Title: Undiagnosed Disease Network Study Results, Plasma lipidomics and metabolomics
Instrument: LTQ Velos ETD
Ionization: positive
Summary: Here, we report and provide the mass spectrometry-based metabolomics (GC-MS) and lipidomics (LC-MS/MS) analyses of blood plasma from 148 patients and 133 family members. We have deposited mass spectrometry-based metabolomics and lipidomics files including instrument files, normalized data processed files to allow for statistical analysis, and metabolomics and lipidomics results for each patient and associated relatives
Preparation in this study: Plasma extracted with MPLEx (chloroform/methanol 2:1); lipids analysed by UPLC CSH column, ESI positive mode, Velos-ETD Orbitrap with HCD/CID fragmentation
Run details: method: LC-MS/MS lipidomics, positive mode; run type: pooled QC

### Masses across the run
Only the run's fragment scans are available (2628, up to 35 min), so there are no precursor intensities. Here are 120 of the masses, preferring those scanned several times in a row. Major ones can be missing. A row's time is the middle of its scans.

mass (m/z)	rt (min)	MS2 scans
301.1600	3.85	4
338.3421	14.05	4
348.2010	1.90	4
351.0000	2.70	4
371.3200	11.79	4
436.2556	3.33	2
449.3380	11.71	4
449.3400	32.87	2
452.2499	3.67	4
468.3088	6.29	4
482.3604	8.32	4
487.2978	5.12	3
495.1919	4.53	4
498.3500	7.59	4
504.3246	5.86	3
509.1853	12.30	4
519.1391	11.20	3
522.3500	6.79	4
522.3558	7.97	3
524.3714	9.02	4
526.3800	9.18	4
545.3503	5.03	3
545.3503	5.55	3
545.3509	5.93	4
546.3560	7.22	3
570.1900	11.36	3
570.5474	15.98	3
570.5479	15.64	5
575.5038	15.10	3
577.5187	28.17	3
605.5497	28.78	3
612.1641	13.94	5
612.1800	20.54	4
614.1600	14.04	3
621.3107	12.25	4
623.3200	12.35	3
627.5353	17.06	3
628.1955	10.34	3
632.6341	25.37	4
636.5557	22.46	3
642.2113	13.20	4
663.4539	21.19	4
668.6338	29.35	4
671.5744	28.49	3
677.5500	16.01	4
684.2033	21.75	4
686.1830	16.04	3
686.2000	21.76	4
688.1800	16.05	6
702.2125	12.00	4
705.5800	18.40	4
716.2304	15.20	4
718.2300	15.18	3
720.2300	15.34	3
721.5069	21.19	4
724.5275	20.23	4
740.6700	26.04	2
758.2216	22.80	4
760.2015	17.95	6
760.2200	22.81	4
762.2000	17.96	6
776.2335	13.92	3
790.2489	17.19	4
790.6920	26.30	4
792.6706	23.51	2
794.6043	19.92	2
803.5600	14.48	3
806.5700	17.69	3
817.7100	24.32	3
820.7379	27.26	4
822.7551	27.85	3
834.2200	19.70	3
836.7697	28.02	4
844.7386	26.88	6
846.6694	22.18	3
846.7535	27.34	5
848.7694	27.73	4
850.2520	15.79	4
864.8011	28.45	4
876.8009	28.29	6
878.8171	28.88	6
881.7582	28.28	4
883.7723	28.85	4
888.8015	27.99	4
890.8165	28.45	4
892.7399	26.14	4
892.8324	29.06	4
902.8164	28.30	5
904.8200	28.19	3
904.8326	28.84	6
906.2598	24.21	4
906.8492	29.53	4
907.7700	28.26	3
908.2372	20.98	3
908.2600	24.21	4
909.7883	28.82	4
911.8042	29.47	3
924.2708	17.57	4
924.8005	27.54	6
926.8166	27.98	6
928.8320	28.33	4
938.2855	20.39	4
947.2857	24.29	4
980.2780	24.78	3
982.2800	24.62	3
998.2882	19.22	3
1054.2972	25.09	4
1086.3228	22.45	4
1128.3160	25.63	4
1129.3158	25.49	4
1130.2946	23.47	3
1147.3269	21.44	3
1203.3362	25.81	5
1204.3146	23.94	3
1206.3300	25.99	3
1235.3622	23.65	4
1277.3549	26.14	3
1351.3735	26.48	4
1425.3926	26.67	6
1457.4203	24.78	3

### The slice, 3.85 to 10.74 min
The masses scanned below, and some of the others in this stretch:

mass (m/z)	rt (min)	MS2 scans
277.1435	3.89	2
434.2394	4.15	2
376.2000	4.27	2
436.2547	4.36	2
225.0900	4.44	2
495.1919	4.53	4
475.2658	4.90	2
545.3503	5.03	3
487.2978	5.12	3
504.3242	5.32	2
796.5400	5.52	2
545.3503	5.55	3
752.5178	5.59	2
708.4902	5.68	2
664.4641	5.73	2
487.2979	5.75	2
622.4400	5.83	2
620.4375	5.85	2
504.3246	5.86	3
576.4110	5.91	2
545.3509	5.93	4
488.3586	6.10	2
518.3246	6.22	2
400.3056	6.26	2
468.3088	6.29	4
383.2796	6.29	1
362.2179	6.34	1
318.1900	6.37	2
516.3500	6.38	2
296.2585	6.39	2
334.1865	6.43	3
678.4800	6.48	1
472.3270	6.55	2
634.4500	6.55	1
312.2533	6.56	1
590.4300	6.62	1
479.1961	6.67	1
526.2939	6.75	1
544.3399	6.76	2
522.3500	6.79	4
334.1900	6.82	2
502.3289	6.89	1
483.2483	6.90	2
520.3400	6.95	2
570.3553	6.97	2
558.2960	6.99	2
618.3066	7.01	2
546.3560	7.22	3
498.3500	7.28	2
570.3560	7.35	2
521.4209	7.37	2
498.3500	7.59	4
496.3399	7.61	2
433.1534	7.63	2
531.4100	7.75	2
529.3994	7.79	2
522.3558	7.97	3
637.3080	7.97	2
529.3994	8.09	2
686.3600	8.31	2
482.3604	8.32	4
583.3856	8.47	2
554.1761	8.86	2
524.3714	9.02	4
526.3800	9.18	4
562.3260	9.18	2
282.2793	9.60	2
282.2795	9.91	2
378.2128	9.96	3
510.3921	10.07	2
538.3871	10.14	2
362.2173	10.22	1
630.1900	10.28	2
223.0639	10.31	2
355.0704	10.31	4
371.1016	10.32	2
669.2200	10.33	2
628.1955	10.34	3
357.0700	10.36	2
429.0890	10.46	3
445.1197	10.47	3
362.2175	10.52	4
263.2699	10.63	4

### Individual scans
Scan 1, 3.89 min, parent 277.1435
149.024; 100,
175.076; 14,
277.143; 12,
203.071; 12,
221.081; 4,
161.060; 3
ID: Assigned ions: 203.071 C12H11O3+, 175.076 C11H11O2+, 149.024 C8H5O3+. Likely formula C16H20O4 ([M+H]+, ion C16H21O4+).

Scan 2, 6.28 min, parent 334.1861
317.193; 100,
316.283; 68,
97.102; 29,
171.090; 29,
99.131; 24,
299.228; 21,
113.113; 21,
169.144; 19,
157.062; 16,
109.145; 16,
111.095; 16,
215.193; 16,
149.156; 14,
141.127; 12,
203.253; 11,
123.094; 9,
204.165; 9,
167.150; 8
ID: Composition C15H28NO7+; not identified further. A better scan would help confirm this.

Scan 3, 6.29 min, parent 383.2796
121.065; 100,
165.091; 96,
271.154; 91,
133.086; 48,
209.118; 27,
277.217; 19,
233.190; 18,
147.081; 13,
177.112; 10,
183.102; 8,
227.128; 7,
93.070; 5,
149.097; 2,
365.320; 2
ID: Peaks explained: 271.154 C14H23O5+, 165.091 C10H13O2+, 121.065 C8H9O+. [M+H]+ of C22H38O5, probably Triton X-45(n=4), CC(C)(C)CC(C)(C)c1ccc(OCCOCCOCCOCCO)cc1. Likely class: Benzene and substituted derivatives.
Chance of each structure for C22H38O5 [M+H]+:
- Triton X-45(n=4), CC(C)(C)CC(C)(C)c1ccc(OCCOCCOCCOCCO)cc1 75%
- other 25%

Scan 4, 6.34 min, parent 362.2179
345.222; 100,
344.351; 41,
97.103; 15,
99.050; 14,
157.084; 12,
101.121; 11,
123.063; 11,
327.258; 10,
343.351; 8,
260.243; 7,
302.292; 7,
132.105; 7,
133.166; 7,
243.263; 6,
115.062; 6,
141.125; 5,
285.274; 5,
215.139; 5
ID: Composition C17H32NO7+; not identified further. A better scan would help confirm this.

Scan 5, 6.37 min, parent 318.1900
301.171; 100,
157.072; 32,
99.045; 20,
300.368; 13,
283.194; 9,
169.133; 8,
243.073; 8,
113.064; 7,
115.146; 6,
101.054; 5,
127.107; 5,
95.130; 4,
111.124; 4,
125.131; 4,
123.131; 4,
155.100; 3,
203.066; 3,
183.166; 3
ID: Tentative composition C15H28NO6+. A better scan would help confirm this. Some main peaks are unassigned, so the spectrum may be mixed.

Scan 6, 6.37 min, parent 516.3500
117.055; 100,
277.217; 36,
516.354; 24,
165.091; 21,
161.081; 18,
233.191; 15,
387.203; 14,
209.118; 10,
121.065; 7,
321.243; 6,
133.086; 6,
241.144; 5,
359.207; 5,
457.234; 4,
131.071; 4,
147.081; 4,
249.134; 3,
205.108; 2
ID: Likely formula C27H46O8 ([M+NH4]+, ion C27H50NO8+). Likely class: Benzene and substituted derivatives.
Chance of each structure for C27H46O8 [M+NH4]+:
- COC(=O)COCCOCCOCCOCCOCCOc1ccc(C(C)(C)CC(C)(C)C)cc1 (in silico) 23%
- other 77%

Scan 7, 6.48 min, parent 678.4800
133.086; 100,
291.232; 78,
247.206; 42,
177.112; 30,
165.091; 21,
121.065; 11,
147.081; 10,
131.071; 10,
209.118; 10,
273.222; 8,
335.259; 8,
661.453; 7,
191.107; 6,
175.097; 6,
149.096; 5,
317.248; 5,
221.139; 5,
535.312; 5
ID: Fragment formulas: 291.232 C19H31O2+, 133.086 C6H13O3+. Tentatively CCCCCCCCCc1ccc(OCCOCCOCCOCCOCCOCCOCCOCCOCCOCCO)cc1 or a related isomer (C35H64O11, [M+NH4]+). Likely class: Phenol ethers.
Chance of each structure for C35H64O11 [M+NH4]+:
- CCCCCCCCCc1ccc(OCCOCCOCCOCCOCCOCCOCCOCCOCCOCCO)cc1 34%
- CC(C)CC(C)CC(C)c1ccc(OCCOCCOCCOCCOCCOCCOCCOCCOCCOCCO)cc1 6%
- CCC(C)CCC(CC)c1ccc(OCCOCCOCCOCCOCCOCCOCCOCCOCCOCCO)cc1 6%
- CCCCCCC(C)(C)c1ccc(OCCOCCOCCOCCOCCOCCOCCOCCOCCOCCO)cc1 4%
- CC(C)CCCCCCc1ccc(OCCOCCOCCOCCOCCOCCOCCOCCOCCOCCO)cc1 3%
- other 47%

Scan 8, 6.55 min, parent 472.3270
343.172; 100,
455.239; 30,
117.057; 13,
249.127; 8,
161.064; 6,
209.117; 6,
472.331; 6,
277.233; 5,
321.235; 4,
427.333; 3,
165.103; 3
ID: Composition C25H46NO7+; not identified further. A better scan would help confirm this.

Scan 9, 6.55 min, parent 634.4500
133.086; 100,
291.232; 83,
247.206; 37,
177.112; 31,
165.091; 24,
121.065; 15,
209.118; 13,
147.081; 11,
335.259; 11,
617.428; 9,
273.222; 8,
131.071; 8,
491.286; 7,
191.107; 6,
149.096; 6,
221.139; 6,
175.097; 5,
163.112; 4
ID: Fragment formulas: 291.232 C19H31O2+, 247.206 C17H27O+, 177.112 C8H17O4+, 133.086 C6H13O3+. [M+NH4]+ of C33H60O10; best candidate, uncertain: Nonoxynol-9, CCCCCCCCCc1ccc(OCCOCCOCCOCCOCCOCCOCCOCCOCCO)cc1. Likely class: Phenol ethers.
Chance of each structure for C33H60O10 [M+NH4]+:
- Nonoxynol-9, CCCCCCCCCc1ccc(OCCOCCOCCOCCOCCOCCOCCOCCOCCO)cc1 52%
- CCC(C)CCC(CC)c1ccc(OCCOCCOCCOCCOCCOCCOCCOCCOCCO)cc1 7%
- CCC(C)CC(C)(CC)c1ccc(OCCOCCOCCOCCOCCOCCOCCOCCOCCO)cc1 6%
- CCCCCCC(C)(C)c1ccc(OCCOCCOCCOCCOCCOCCOCCOCCOCCO)cc1 5%
- other 30%

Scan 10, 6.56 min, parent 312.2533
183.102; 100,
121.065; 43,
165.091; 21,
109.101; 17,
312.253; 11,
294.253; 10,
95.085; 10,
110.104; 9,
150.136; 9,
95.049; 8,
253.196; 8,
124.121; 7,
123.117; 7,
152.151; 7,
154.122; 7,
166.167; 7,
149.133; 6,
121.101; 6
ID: Peaks explained: 183.102 C10H15O3+, 165.091 C10H13O2+, 121.065 C8H9O+, 109.101 C8H13+, 95.085 C7H11+, 95.049 C6H7O+. [M+NH4]+ of C18H30O3, probably NP-40, CC(C)(C)CC(C)(C)c1ccc(OCCOCCO)cc1.
Chance of each structure for C18H30O3 [M+NH4]+:
- NP-40, CC(C)(C)CC(C)(C)c1ccc(OCCOCCO)cc1 72%
- other 28%

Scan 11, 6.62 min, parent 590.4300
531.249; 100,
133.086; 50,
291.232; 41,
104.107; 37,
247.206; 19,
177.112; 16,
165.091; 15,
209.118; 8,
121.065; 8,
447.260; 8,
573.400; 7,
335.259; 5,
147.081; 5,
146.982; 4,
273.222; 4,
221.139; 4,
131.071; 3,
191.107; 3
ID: Assigned product ions: 291.232 C19H31O2+, 247.206 C17H27O+, 209.118 C12H17O3+, 165.091 C10H13O2+. Composition C31H60NO9+; not identified further.

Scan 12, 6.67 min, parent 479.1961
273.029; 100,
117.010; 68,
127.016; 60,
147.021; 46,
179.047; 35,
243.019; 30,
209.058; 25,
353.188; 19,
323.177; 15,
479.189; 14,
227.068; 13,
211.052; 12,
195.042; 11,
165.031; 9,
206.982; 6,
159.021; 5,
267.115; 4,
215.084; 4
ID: Fragments: 273.029 C7H15O7P2+, 243.019 C6H13O6P2+, 209.058 C7H14O5P+, 179.047 C6H12O4P+, 147.021 C5H8O3P+, 127.016 C2H8O4P+. Likely formula C21H36O8P2 ([M+H]+, ion C21H37O8P2+).
Chance of each structure for C21H36O8P2 [M+H]+:
- COP(=O)(OC)OCC1(CO)COP(Oc2ccc(C(C)(C)C)cc2C(C)(C)C)OC1 (in silico) 13%
- other 87%

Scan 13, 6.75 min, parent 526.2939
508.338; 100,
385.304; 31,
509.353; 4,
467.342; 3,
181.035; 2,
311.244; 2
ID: Tentative composition C30H36N7O2+. A better scan would help confirm this.

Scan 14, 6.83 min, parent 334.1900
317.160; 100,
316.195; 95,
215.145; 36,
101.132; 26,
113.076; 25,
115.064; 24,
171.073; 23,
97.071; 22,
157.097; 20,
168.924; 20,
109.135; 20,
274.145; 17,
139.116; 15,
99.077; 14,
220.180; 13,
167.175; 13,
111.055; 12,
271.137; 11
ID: Small ions: 111.055 C5H7N2O+, 101.132 C7H17+.

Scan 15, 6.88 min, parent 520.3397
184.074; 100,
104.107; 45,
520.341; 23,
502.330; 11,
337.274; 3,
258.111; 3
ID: Fragments are those of a lysophosphatidylcholine. Mass fits LPC 18:2, C26H50NO7P, as [M+H]+. The chain is known only by its carbons and double bonds.

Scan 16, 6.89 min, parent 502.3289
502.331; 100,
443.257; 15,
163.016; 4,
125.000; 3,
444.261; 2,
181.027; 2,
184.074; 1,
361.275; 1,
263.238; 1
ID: Losses from the precursor: C3H9N to 443.257. Tentative composition C26H49NO6P+.

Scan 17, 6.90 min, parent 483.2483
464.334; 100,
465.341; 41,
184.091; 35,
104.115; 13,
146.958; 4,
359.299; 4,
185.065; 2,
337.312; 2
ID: Tentative composition C23H41NaO7P+. This ion alone may not settle the call. Some main peaks are unassigned, so the spectrum may be mixed.

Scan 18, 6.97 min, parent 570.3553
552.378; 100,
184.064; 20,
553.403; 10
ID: Composition C30H53NO7P+; not identified further. A better scan would help confirm this. Some main peaks are unassigned, so the spectrum may be mixed.

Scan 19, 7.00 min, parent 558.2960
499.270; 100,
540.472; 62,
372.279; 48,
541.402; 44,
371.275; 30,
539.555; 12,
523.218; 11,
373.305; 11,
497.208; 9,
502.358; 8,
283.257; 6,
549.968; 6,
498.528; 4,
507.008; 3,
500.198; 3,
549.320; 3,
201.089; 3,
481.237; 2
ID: Elutes with scan 15, and together they fit one molecule, C26H50NO7P, as [M+H]+ there and [M+K]+ here. So this ion is probably C26H50KNO7P+.

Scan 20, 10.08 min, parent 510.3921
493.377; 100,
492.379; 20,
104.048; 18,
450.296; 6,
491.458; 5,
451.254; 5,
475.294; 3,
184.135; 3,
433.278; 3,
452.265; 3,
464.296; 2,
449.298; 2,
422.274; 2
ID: Tentative composition C26H57NO6P+.

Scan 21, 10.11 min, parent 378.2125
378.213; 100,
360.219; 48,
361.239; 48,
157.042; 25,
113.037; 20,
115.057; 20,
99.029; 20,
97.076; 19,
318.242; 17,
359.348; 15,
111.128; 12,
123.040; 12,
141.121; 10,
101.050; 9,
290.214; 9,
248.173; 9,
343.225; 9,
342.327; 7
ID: Tentative composition C17H32NO8+. A better scan would help confirm this.

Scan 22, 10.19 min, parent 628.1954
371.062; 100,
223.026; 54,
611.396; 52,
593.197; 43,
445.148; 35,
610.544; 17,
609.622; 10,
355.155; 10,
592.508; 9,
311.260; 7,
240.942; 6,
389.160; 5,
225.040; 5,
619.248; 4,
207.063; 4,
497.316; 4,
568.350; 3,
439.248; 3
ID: Reads as siloxane background ion. A better scan would help confirm this.

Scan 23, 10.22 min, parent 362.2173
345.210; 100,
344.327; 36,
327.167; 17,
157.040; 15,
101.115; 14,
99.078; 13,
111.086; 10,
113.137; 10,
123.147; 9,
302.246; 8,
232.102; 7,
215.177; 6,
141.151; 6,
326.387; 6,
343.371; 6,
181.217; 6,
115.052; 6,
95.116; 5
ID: Composition C17H32NO7+; not identified further. A better scan would help confirm this.

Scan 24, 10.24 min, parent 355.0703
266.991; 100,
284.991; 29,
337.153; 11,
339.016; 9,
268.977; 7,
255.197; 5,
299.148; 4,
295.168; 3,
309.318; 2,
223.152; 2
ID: Reads as siloxane background ion. A better scan would help confirm this.

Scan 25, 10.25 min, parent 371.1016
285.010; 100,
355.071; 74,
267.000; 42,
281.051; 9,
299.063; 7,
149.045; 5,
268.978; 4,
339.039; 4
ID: Reads as siloxane background ion. A better scan would help confirm this.

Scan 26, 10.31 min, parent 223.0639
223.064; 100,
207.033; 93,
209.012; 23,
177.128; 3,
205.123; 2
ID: Reads as siloxane background ion.

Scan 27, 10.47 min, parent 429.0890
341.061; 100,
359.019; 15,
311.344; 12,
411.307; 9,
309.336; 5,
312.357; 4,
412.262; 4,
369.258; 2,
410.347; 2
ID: Reads as siloxane background ion. A better scan would help confirm this.

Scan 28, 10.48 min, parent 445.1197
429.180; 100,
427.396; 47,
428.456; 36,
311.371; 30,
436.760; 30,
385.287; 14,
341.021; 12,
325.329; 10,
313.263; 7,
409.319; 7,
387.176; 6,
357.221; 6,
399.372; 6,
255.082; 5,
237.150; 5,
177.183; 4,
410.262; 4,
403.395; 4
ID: Reads as siloxane background ion. A better scan would help confirm this.

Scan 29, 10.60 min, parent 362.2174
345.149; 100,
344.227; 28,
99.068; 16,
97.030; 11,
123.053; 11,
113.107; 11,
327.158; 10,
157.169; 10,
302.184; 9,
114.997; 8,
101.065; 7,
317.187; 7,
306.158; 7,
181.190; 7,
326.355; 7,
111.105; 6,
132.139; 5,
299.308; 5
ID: Composition C17H32NO7+; not identified further. A better scan would help confirm this.

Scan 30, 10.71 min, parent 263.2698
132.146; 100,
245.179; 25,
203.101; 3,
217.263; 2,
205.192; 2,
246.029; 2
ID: Tentative composition C14H35N2O2+. A better scan would help confirm this. Some main peaks are unassigned, so the spectrum may be mixed.

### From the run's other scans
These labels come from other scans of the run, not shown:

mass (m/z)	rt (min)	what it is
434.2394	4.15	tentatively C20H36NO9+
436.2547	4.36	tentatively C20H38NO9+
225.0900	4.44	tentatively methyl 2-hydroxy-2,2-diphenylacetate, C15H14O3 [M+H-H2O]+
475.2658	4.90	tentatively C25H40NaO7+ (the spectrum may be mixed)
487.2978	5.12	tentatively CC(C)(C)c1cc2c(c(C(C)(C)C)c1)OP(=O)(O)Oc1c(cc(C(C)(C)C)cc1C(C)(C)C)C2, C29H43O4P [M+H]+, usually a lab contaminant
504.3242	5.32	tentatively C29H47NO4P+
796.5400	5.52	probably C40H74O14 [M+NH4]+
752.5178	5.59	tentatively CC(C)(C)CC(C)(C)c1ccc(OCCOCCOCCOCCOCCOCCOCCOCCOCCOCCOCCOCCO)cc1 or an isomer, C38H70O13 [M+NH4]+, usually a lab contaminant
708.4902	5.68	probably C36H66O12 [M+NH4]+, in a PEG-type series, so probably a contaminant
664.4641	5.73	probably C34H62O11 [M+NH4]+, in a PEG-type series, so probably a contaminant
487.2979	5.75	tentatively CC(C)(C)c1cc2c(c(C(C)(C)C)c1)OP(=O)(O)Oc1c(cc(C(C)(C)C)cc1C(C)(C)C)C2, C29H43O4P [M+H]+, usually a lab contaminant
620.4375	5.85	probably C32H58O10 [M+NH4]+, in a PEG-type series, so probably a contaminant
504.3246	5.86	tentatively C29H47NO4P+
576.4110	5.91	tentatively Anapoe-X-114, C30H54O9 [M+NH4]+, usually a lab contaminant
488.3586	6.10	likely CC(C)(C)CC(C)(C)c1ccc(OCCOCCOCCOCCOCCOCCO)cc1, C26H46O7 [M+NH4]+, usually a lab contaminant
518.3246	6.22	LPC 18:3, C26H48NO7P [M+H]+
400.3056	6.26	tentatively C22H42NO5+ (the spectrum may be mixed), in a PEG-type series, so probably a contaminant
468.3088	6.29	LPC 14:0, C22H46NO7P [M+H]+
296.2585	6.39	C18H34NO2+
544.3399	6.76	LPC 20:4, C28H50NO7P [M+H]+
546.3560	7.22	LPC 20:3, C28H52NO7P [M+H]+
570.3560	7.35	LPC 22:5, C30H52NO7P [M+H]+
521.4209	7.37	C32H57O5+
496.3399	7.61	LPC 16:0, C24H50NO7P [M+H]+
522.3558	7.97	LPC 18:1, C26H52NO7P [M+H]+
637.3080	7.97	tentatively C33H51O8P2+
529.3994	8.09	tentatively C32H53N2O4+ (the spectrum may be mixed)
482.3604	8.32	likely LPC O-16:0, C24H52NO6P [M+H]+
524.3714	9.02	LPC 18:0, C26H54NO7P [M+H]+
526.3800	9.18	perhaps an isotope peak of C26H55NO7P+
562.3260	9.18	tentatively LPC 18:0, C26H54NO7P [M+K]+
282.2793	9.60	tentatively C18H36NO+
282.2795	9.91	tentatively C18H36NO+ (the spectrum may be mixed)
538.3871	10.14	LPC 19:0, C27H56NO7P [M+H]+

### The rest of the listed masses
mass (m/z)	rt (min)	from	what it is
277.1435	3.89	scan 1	probably C16H20O4 [M+H]+
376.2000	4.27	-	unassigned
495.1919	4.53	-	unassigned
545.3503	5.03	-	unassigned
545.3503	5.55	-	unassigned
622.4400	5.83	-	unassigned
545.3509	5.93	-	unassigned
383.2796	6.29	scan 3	likely Triton X-45(n=4), C22H38O5 [M+H]+, usually a lab contaminant
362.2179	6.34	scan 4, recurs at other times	probably C17H32NO7+ (perhaps background, or a peak's tail)
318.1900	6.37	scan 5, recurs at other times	tentatively C15H28NO6+ (the spectrum may be mixed) (perhaps background, or a peak's tail)
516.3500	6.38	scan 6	probably C27H46O8 [M+NH4]+
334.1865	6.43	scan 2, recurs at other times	probably C15H28NO7+ (perhaps background, or a peak's tail)
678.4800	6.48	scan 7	tentatively CCCCCCCCCc1ccc(OCCOCCOCCOCCOCCOCCOCCOCCOCCOCCO)cc1 or an isomer, C35H64O11 [M+NH4]+, usually a lab contaminant
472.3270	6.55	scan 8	probably C25H46NO7+
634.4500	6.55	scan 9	tentatively Nonoxynol-9, C33H60O10 [M+NH4]+, usually a lab contaminant
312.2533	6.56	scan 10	likely NP-40, C18H30O3 [M+NH4]+, usually a lab contaminant
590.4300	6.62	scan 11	C31H60NO9+
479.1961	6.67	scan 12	probably C21H36O8P2 [M+H]+
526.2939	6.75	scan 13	tentatively C30H36N7O2+
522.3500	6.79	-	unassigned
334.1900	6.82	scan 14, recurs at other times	unassigned (perhaps background, or a peak's tail)
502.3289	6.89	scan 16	tentatively C26H49NO6P+
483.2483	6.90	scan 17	tentatively C23H41NaO7P+ (the spectrum may be mixed)
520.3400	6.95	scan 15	LPC 18:2, C26H50NO7P [M+H]+
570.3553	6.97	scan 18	probably C30H53NO7P+ (the spectrum may be mixed)
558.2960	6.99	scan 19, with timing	probably [M+K]+ of the molecule that gives 520.3400 (LPC 18:2)
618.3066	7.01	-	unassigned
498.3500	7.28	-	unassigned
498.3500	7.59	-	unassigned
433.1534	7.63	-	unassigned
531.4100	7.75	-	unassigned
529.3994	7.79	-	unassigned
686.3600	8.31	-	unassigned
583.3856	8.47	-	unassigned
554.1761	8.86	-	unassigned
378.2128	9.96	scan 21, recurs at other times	tentatively C17H32NO8+ (perhaps background, or a peak's tail)
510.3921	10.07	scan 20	tentatively C26H57NO6P+
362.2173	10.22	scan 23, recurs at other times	probably C17H32NO7+ (perhaps background, or a peak's tail)
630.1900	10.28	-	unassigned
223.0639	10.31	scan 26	probably a siloxane background ion
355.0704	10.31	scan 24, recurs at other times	probably a siloxane background ion (perhaps background, or a peak's tail)
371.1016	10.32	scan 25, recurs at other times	probably a siloxane background ion (perhaps background, or a peak's tail)
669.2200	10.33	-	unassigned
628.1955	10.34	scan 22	probably a siloxane background ion
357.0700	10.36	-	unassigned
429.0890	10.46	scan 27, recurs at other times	probably a siloxane background ion (perhaps background, or a peak's tail)
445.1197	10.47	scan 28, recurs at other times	probably a siloxane background ion (perhaps background, or a peak's tail)
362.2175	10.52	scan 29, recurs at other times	probably C17H32NO7+ (perhaps background, or a peak's tail)
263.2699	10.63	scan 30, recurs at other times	tentatively C14H35N2O2+ (the spectrum may be mixed) (perhaps background, or a peak's tail)

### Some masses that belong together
- At 6.95 min, 2 masses probably come from one molecule, LPC 18:2 (C26H50NO7P): 520.3400 [M+H]+ and 558.2960 [M+K]+.